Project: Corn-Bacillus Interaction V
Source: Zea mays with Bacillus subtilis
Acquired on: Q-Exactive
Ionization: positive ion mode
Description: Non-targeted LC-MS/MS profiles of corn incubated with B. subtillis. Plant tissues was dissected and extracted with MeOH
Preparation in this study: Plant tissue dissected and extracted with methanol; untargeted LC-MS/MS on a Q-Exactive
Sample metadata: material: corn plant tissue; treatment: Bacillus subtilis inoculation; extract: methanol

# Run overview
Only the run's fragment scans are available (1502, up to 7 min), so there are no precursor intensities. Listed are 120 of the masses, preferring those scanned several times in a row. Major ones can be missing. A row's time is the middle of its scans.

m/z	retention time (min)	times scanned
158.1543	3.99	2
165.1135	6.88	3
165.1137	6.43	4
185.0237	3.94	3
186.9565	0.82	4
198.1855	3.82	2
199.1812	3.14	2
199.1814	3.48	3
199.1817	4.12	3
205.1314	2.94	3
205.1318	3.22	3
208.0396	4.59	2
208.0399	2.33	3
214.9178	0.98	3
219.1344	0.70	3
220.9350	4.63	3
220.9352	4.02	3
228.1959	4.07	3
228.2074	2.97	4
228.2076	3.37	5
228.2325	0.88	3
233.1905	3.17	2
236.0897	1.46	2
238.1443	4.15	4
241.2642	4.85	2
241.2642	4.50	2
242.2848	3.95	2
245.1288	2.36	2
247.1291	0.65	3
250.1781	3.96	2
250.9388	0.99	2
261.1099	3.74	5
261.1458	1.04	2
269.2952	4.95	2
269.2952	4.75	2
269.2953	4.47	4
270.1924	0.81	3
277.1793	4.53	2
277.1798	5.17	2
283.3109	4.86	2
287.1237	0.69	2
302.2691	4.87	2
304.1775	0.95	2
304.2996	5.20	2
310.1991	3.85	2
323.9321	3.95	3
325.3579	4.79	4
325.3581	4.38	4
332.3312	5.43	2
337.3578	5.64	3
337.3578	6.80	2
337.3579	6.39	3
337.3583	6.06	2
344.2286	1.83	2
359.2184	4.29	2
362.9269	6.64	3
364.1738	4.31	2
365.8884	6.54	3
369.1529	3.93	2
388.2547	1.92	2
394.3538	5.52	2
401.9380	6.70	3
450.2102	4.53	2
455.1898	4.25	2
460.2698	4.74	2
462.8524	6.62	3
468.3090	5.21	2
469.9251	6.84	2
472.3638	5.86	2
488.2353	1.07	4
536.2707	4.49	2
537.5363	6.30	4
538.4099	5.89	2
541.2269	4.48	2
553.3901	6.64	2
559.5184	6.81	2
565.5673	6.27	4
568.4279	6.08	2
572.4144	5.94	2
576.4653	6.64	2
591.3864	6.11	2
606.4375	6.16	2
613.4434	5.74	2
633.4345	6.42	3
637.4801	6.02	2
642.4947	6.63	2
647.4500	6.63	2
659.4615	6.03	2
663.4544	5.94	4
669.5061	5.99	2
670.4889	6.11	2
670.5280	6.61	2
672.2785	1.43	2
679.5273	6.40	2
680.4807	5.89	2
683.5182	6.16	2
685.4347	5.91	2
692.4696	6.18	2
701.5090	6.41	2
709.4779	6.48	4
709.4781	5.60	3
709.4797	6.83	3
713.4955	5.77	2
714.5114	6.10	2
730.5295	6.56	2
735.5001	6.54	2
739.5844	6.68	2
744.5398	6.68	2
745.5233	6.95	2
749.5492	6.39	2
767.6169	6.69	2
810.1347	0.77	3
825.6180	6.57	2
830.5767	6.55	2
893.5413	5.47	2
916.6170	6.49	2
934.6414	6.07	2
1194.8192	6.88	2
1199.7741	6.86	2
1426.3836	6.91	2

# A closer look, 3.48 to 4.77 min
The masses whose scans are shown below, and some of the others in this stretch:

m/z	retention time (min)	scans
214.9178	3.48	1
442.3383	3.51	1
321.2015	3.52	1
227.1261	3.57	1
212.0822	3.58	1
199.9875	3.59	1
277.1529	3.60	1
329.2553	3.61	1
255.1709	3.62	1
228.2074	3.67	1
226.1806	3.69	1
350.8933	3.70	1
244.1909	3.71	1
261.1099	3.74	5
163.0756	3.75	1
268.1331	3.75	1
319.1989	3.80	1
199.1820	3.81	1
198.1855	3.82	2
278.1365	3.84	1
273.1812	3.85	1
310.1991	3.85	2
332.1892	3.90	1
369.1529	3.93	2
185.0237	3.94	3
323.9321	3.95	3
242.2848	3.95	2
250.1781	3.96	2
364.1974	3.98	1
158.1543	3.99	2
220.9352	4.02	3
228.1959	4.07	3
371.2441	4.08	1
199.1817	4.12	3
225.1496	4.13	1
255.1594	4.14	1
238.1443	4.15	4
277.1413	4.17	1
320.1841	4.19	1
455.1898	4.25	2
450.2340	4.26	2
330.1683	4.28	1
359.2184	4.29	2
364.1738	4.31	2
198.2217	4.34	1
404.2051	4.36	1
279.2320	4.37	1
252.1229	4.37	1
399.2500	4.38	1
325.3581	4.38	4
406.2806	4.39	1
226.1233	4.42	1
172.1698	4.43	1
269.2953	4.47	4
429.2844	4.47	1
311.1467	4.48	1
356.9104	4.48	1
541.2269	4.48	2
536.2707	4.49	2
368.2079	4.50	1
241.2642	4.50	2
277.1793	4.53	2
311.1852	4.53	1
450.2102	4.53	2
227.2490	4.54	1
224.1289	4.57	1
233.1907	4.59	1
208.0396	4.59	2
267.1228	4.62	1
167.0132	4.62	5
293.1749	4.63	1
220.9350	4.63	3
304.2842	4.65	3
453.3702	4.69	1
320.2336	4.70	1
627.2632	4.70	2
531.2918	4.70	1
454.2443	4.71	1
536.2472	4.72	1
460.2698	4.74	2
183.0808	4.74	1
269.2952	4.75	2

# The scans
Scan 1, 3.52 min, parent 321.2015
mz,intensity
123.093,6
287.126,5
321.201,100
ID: Composition C13H26N6NaO2+; not identified further. Another ion of the same compound would help confirm this.

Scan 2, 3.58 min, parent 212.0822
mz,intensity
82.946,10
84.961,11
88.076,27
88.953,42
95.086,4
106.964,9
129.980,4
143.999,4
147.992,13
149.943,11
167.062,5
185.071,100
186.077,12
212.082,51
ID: Neutral losses: HCN to 185.071. Best ion formula, uncertain: C12H10N3O+.

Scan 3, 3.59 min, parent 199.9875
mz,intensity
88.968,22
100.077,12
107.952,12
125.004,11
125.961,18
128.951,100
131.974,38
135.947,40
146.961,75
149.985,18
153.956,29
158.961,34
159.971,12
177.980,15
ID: Reads as inorganic or metal-containing ion.

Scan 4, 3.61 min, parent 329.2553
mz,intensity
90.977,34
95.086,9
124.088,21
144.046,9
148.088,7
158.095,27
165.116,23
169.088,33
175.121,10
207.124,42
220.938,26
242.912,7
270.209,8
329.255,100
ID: Composition C16H33N4O3+; not identified further. This scan alone may not settle the call.

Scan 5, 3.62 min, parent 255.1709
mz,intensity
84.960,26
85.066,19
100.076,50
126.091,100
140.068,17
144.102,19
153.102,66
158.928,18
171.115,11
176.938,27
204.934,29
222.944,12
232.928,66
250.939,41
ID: Best ion formula, uncertain: C16H24NaO+. Another ion of the same compound would help confirm this. Some main peaks are unassigned, so the spectrum may be mixed.

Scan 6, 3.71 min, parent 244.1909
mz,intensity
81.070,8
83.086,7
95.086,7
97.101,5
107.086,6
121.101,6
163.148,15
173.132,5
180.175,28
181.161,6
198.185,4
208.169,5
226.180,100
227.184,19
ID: Likely formula C13H25NO3 ([M+H]+, ion C13H26NO3+). Class: Fatty Acyls.
Possible structures for C13H25NO3 [M+H]+ (probability): 21% 13-amino-13-oxotridecanoic acid, NC(=O)CCCCCCCCCCCC(=O)O (in silico); 79% other

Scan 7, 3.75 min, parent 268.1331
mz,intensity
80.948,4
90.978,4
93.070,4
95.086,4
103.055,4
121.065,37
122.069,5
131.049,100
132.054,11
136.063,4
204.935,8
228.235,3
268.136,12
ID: Composition C17H18NO2+; not identified further. This scan alone may not settle the call.

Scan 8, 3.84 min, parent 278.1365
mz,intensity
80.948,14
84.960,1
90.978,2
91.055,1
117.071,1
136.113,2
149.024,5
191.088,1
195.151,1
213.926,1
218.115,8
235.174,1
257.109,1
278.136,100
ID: Neutral losses: C2H4O2 to 218.115. Best ion formula, uncertain: C13H21NNaO4+.

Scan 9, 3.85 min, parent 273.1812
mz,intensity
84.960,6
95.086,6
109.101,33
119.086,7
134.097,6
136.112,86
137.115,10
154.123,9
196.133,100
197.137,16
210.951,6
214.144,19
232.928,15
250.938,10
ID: Likely formula C13H21NO4 ([M+NH4]+, ion C13H25N2O4+).

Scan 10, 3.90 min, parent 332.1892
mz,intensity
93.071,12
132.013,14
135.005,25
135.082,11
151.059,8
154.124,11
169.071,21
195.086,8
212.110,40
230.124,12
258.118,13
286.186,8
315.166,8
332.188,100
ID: Small ions: 93.071 C7H9+. Formula: undetermined. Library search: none.

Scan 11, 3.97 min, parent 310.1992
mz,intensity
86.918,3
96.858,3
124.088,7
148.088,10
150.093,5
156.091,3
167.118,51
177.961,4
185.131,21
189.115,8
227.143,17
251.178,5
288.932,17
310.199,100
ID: Best ion formula, uncertain: C15H29NNaO4+. Another ion of the same compound would help confirm this.

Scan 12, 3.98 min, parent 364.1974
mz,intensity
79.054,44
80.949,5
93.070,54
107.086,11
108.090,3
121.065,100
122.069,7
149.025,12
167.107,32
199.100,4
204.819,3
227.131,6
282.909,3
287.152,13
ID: Likely formula C16H26O8 ([M+NH4]+, ion C16H30NO8+).
Possible structures for C16H26O8 [M+NH4]+ (probability): 7% (3,5,6-triacetyloxy-2-methylheptyl) acetate, CC(=O)OCC(C)C(CC(OC(C)=O)C(C)OC(C)=O)OC(C)=O; 4% [6-acetyloxy-2,5-bis(acetyloxymethyl)hexyl] acetate, CC(=O)OCC(CCC(COC(C)=O)COC(C)=O)COC(C)=O; 89% other

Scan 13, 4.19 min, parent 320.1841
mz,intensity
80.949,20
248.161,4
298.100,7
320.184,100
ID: Best ion formula, uncertain: C16H27NNaO4+.

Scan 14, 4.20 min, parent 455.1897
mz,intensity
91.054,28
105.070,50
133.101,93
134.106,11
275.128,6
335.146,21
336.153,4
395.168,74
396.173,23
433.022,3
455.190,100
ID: Neutral losses: C2H4O2 to 395.168. Likely formula C20H32O10 ([M+Na]+, ion C20H32NaO10+).

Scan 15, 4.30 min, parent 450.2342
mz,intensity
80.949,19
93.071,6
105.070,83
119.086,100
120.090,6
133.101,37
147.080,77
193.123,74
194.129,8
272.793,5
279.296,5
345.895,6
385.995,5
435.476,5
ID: Appears at about the same time as scan 14, and together they fit one molecule, C20H32O10, as [M+Na]+ there and [M+NH4]+ here. That would make the ion C20H36NO10+.
Possible structures for C20H32O10 [M+NH4]+ (probability): 8% 5,6,7,8-tetraacetyloxydodecanoic acid, CCCCC(OC(C)=O)C(OC(C)=O)C(OC(C)=O)C(CCCC(=O)O)OC(C)=O; 4% CC(=O)OCCC(CC(CC(CC(C)OC(C)=O)OC(C)=O)OC(C)=O)OC(C)=O (in silico); 88% other

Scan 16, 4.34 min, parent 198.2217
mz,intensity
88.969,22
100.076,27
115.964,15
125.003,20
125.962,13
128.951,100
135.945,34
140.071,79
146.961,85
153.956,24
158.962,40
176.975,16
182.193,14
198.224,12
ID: Formula: undetermined. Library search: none.

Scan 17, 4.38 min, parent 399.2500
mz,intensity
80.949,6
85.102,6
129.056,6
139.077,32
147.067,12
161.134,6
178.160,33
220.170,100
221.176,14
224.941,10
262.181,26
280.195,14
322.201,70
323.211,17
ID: Best ion formula, uncertain: C20H35N2O6+. Another ion of the same compound would help confirm this.

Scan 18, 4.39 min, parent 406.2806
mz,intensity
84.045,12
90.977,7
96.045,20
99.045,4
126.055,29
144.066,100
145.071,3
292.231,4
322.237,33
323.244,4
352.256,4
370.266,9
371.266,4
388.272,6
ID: Likely formula C20H39NO7 ([M+H]+, ion C20H40NO7+).
Possible structures for C20H39NO7 [M+H]+ (probability): 15% CCCCCCCCCCCC(O)CC(=O)NC(C=O)C(O)C(O)C(O)CO; 6% CCCCCCCCCCCC(O)CC(=O)NC1C(O)OC(CO)C(O)C1O (in silico); 4% CCCCCCCCCCCCC(O)C(=O)NC(C=O)C(O)C(O)C(O)CO; 75% other

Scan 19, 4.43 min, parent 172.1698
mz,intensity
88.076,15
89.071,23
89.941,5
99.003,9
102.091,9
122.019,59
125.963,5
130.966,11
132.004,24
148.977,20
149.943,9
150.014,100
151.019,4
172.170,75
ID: Likely formula C10H21NO ([M+H]+, ion C10H22NO+). Some main peaks are unassigned, so the spectrum may be mixed.

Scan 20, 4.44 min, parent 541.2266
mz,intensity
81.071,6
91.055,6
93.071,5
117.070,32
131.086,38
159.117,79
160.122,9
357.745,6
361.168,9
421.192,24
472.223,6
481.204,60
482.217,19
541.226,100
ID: Neutral losses: C2H4O2 to 481.204. Best ion formula, uncertain: C24H38NaO12+.

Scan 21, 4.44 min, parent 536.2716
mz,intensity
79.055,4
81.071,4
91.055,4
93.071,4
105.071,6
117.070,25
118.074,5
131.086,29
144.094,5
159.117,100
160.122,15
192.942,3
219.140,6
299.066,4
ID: Best ion formula, uncertain: C24H42NO12+. This scan alone may not settle the call.

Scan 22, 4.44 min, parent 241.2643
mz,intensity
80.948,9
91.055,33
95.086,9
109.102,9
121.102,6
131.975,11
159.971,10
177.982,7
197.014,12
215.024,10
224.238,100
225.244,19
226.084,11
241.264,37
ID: Neutral losses: NH3 to 224.238. Best ion formula, uncertain: C15H33N2+.

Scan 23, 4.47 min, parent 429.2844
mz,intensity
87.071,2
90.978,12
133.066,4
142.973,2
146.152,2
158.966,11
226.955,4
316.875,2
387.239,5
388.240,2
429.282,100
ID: Best ion formula, uncertain: C21H42NaO7+. Another ion of the same compound would help confirm this.

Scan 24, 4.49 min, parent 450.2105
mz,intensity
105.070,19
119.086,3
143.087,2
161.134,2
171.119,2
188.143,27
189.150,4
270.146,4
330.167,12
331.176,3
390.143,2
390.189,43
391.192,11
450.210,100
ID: Neutral losses: C2H4O2 to 390.189. Small ions: 119.086 C9H11+, 105.070 C8H9+. Formula: undetermined. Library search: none.

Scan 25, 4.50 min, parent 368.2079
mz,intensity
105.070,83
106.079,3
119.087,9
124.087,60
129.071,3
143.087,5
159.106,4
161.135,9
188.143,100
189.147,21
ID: Neutral losses: C6H12O6 to 188.143. Best ion formula, uncertain: C19H30NO6+. This scan alone may not settle the call.

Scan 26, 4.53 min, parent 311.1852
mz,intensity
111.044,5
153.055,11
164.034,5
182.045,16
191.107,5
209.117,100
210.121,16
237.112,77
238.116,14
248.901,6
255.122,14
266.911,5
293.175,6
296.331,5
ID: Neutral losses: C4H8 to 255.122. Likely formula C17H26O5 ([M+H]+, ion C17H27O5+).

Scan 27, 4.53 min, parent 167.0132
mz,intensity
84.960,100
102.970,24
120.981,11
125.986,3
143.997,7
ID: Reads as inorganic or metal-containing ion.

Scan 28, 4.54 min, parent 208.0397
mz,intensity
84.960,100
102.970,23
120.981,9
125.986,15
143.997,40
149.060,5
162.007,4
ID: Likely calcium adduct ion: CaC7H10N3O2+.

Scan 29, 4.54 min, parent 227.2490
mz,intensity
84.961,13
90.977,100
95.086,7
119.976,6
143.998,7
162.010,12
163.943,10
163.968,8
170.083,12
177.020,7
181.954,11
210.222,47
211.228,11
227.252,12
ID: Neutral losses: NH3 to 210.222. Formula: undetermined. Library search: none.

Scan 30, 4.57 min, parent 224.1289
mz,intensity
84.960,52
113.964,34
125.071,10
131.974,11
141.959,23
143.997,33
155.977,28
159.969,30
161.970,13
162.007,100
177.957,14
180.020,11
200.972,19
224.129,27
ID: Best ion formula, uncertain: C12H18NO3+. This spectrum alone may not be enough to confirm it. Some main peaks are unassigned, so the spectrum may be mixed.

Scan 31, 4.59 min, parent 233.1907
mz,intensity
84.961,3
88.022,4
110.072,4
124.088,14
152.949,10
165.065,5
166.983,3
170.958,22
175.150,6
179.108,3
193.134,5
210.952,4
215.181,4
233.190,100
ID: Neutral losses: H2O to 215.181. Best ion formula, uncertain: C16H25O+. This scan alone may not settle the call.

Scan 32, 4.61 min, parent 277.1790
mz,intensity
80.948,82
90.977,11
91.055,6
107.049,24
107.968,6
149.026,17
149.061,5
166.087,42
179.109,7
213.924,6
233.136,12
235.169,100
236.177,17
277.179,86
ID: Neutral losses: C2H2O to 235.169. Best ion formula, uncertain: C17H25O3+. This scan alone may not settle the call.

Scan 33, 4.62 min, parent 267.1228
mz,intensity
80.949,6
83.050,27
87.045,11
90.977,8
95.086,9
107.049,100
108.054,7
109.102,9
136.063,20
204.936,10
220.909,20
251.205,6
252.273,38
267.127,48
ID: Likely formula C14H18O5 ([M+H]+, ion C14H19O5+).

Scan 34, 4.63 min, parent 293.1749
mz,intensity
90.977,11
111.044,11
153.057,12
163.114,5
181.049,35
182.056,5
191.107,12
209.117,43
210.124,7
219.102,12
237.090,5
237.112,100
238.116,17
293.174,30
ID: Neutral losses: C4H8 to 237.112. Likely formula C17H24O4 ([M+H]+, ion C17H25O4+).

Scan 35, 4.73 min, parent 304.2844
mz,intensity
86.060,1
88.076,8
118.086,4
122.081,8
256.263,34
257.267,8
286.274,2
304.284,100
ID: Tentatively N,N-bis(2-hydroxyethyl)tridecan-1-amine oxide, CCCCCCCCCCCCC[N+]([O-])(CCO)CCO or a related isomer (C17H37NO3, [M+H]+). Class: Organonitrogen compounds.

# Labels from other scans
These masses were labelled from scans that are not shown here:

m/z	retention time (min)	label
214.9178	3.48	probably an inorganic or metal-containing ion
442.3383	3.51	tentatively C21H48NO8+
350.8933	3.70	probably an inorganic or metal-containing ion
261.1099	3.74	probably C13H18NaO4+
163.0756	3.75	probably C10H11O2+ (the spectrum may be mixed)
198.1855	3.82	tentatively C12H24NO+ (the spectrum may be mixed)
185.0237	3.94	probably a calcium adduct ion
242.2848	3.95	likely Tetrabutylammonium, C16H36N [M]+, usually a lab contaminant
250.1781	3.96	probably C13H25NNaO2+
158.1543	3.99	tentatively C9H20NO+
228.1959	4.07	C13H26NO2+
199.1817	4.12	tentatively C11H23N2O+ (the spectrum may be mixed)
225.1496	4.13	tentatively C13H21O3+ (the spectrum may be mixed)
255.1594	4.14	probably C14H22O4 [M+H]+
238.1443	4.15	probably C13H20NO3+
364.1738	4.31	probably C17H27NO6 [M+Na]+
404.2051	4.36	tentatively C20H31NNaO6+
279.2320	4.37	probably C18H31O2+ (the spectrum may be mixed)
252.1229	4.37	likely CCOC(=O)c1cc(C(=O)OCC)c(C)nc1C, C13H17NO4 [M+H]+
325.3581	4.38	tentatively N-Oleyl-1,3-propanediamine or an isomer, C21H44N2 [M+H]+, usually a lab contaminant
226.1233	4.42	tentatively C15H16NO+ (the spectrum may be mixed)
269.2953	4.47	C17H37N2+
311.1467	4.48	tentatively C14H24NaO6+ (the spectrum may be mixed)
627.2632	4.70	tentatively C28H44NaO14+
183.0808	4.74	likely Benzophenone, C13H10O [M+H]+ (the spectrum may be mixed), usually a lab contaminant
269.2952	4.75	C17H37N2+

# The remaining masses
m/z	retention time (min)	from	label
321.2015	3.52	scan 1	probably C13H26N6NaO2+
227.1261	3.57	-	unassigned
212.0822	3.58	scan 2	tentatively C12H10N3O+
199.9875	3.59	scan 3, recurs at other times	probably an inorganic or metal-containing ion (perhaps background, or a peak's tail)
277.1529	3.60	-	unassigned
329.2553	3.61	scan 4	probably C16H33N4O3+
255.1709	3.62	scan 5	tentatively C16H24NaO+ (the spectrum may be mixed)
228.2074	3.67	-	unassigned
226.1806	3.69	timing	probably [M+H-H2O]+ of the molecule that gives 244.1909 (C13H25NO3)
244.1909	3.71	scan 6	probably C13H25NO3 [M+H]+
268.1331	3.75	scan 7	probably C17H18NO2+
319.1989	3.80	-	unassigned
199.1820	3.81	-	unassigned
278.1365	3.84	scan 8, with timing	probably [M+Na]+ of the molecule that gives 273.1812 (C13H21NO4)
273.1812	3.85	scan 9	probably C13H21NO4 [M+NH4]+
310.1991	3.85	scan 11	tentatively C15H29NNaO4+
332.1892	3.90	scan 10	unassigned
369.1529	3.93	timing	probably [M+Na]+ of the molecule that gives 364.1974 (C16H26O8)
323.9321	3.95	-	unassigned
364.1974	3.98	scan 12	probably C16H26O8 [M+NH4]+
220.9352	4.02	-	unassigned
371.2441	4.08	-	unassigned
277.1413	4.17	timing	probably [M+Na]+ of the molecule that gives 255.1594 (C14H22O4)
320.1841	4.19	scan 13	tentatively C16H27NNaO4+
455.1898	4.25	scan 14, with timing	probably [M+Na]+ of the molecule that gives 450.2340 (C20H32O10)
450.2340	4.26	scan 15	probably C20H32O10 [M+NH4]+
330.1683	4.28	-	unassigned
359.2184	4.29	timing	probably [M+NH4]+ of the molecule that gives 364.1738 (C17H27NO6)
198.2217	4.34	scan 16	unassigned
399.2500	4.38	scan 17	tentatively C20H35N2O6+
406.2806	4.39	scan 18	probably C20H39NO7 [M+H]+
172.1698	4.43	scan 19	probably C10H21NO [M+H]+ (the spectrum may be mixed)
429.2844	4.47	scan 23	tentatively C21H42NaO7+
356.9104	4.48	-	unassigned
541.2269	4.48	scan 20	tentatively C24H38NaO12+
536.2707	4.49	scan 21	tentatively C24H42NO12+
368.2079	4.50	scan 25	tentatively C19H30NO6+
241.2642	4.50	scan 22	tentatively C15H33N2+
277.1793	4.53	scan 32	tentatively C17H25O3+
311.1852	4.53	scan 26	probably C17H26O5 [M+H]+
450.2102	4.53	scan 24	unassigned
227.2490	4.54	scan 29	unassigned
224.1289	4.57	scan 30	tentatively C12H18NO3+ (the spectrum may be mixed)
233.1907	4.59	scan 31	tentatively C16H25O+
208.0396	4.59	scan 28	probably a calcium adduct ion
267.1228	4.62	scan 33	probably C14H18O5 [M+H]+
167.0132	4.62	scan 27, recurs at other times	probably an inorganic or metal-containing ion (perhaps background, or a peak's tail)
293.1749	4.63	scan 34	probably C17H24O4 [M+H]+
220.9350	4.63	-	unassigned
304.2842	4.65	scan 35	tentatively N,N-bis(2-hydroxyethyl)tridecan-1-amine oxide or an isomer, C17H37NO3 [M+H]+, usually a lab contaminant
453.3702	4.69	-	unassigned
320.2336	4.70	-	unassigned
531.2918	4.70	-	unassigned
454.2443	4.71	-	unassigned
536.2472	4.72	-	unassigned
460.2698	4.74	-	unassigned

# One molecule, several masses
- At 3.71 min, 2 masses probably come from one molecule, C13H25NO3: 244.1909 [M+H]+ and 226.1806 [M+H-H2O]+.
- At 3.85 min, 2 masses probably come from one molecule, C13H21NO4: 273.1812 [M+NH4]+ and 278.1365 [M+Na]+.
- At 3.98 min, 2 masses probably come from one molecule, C16H26O8: 364.1974 [M+NH4]+ and 369.1529 [M+Na]+.
- At 4.14 min, 2 masses probably come from one molecule, C14H22O4: 255.1594 [M+H]+ and 277.1413 [M+Na]+.
- At 4.26 min, 2 masses probably come from one molecule, C20H32O10: 450.2340 [M+NH4]+ and 455.1898 [M+Na]+.
- At 4.31 min, 2 masses probably come from one molecule, C17H27NO6: 364.1738 [M+Na]+ and 359.2184 [M+NH4]+.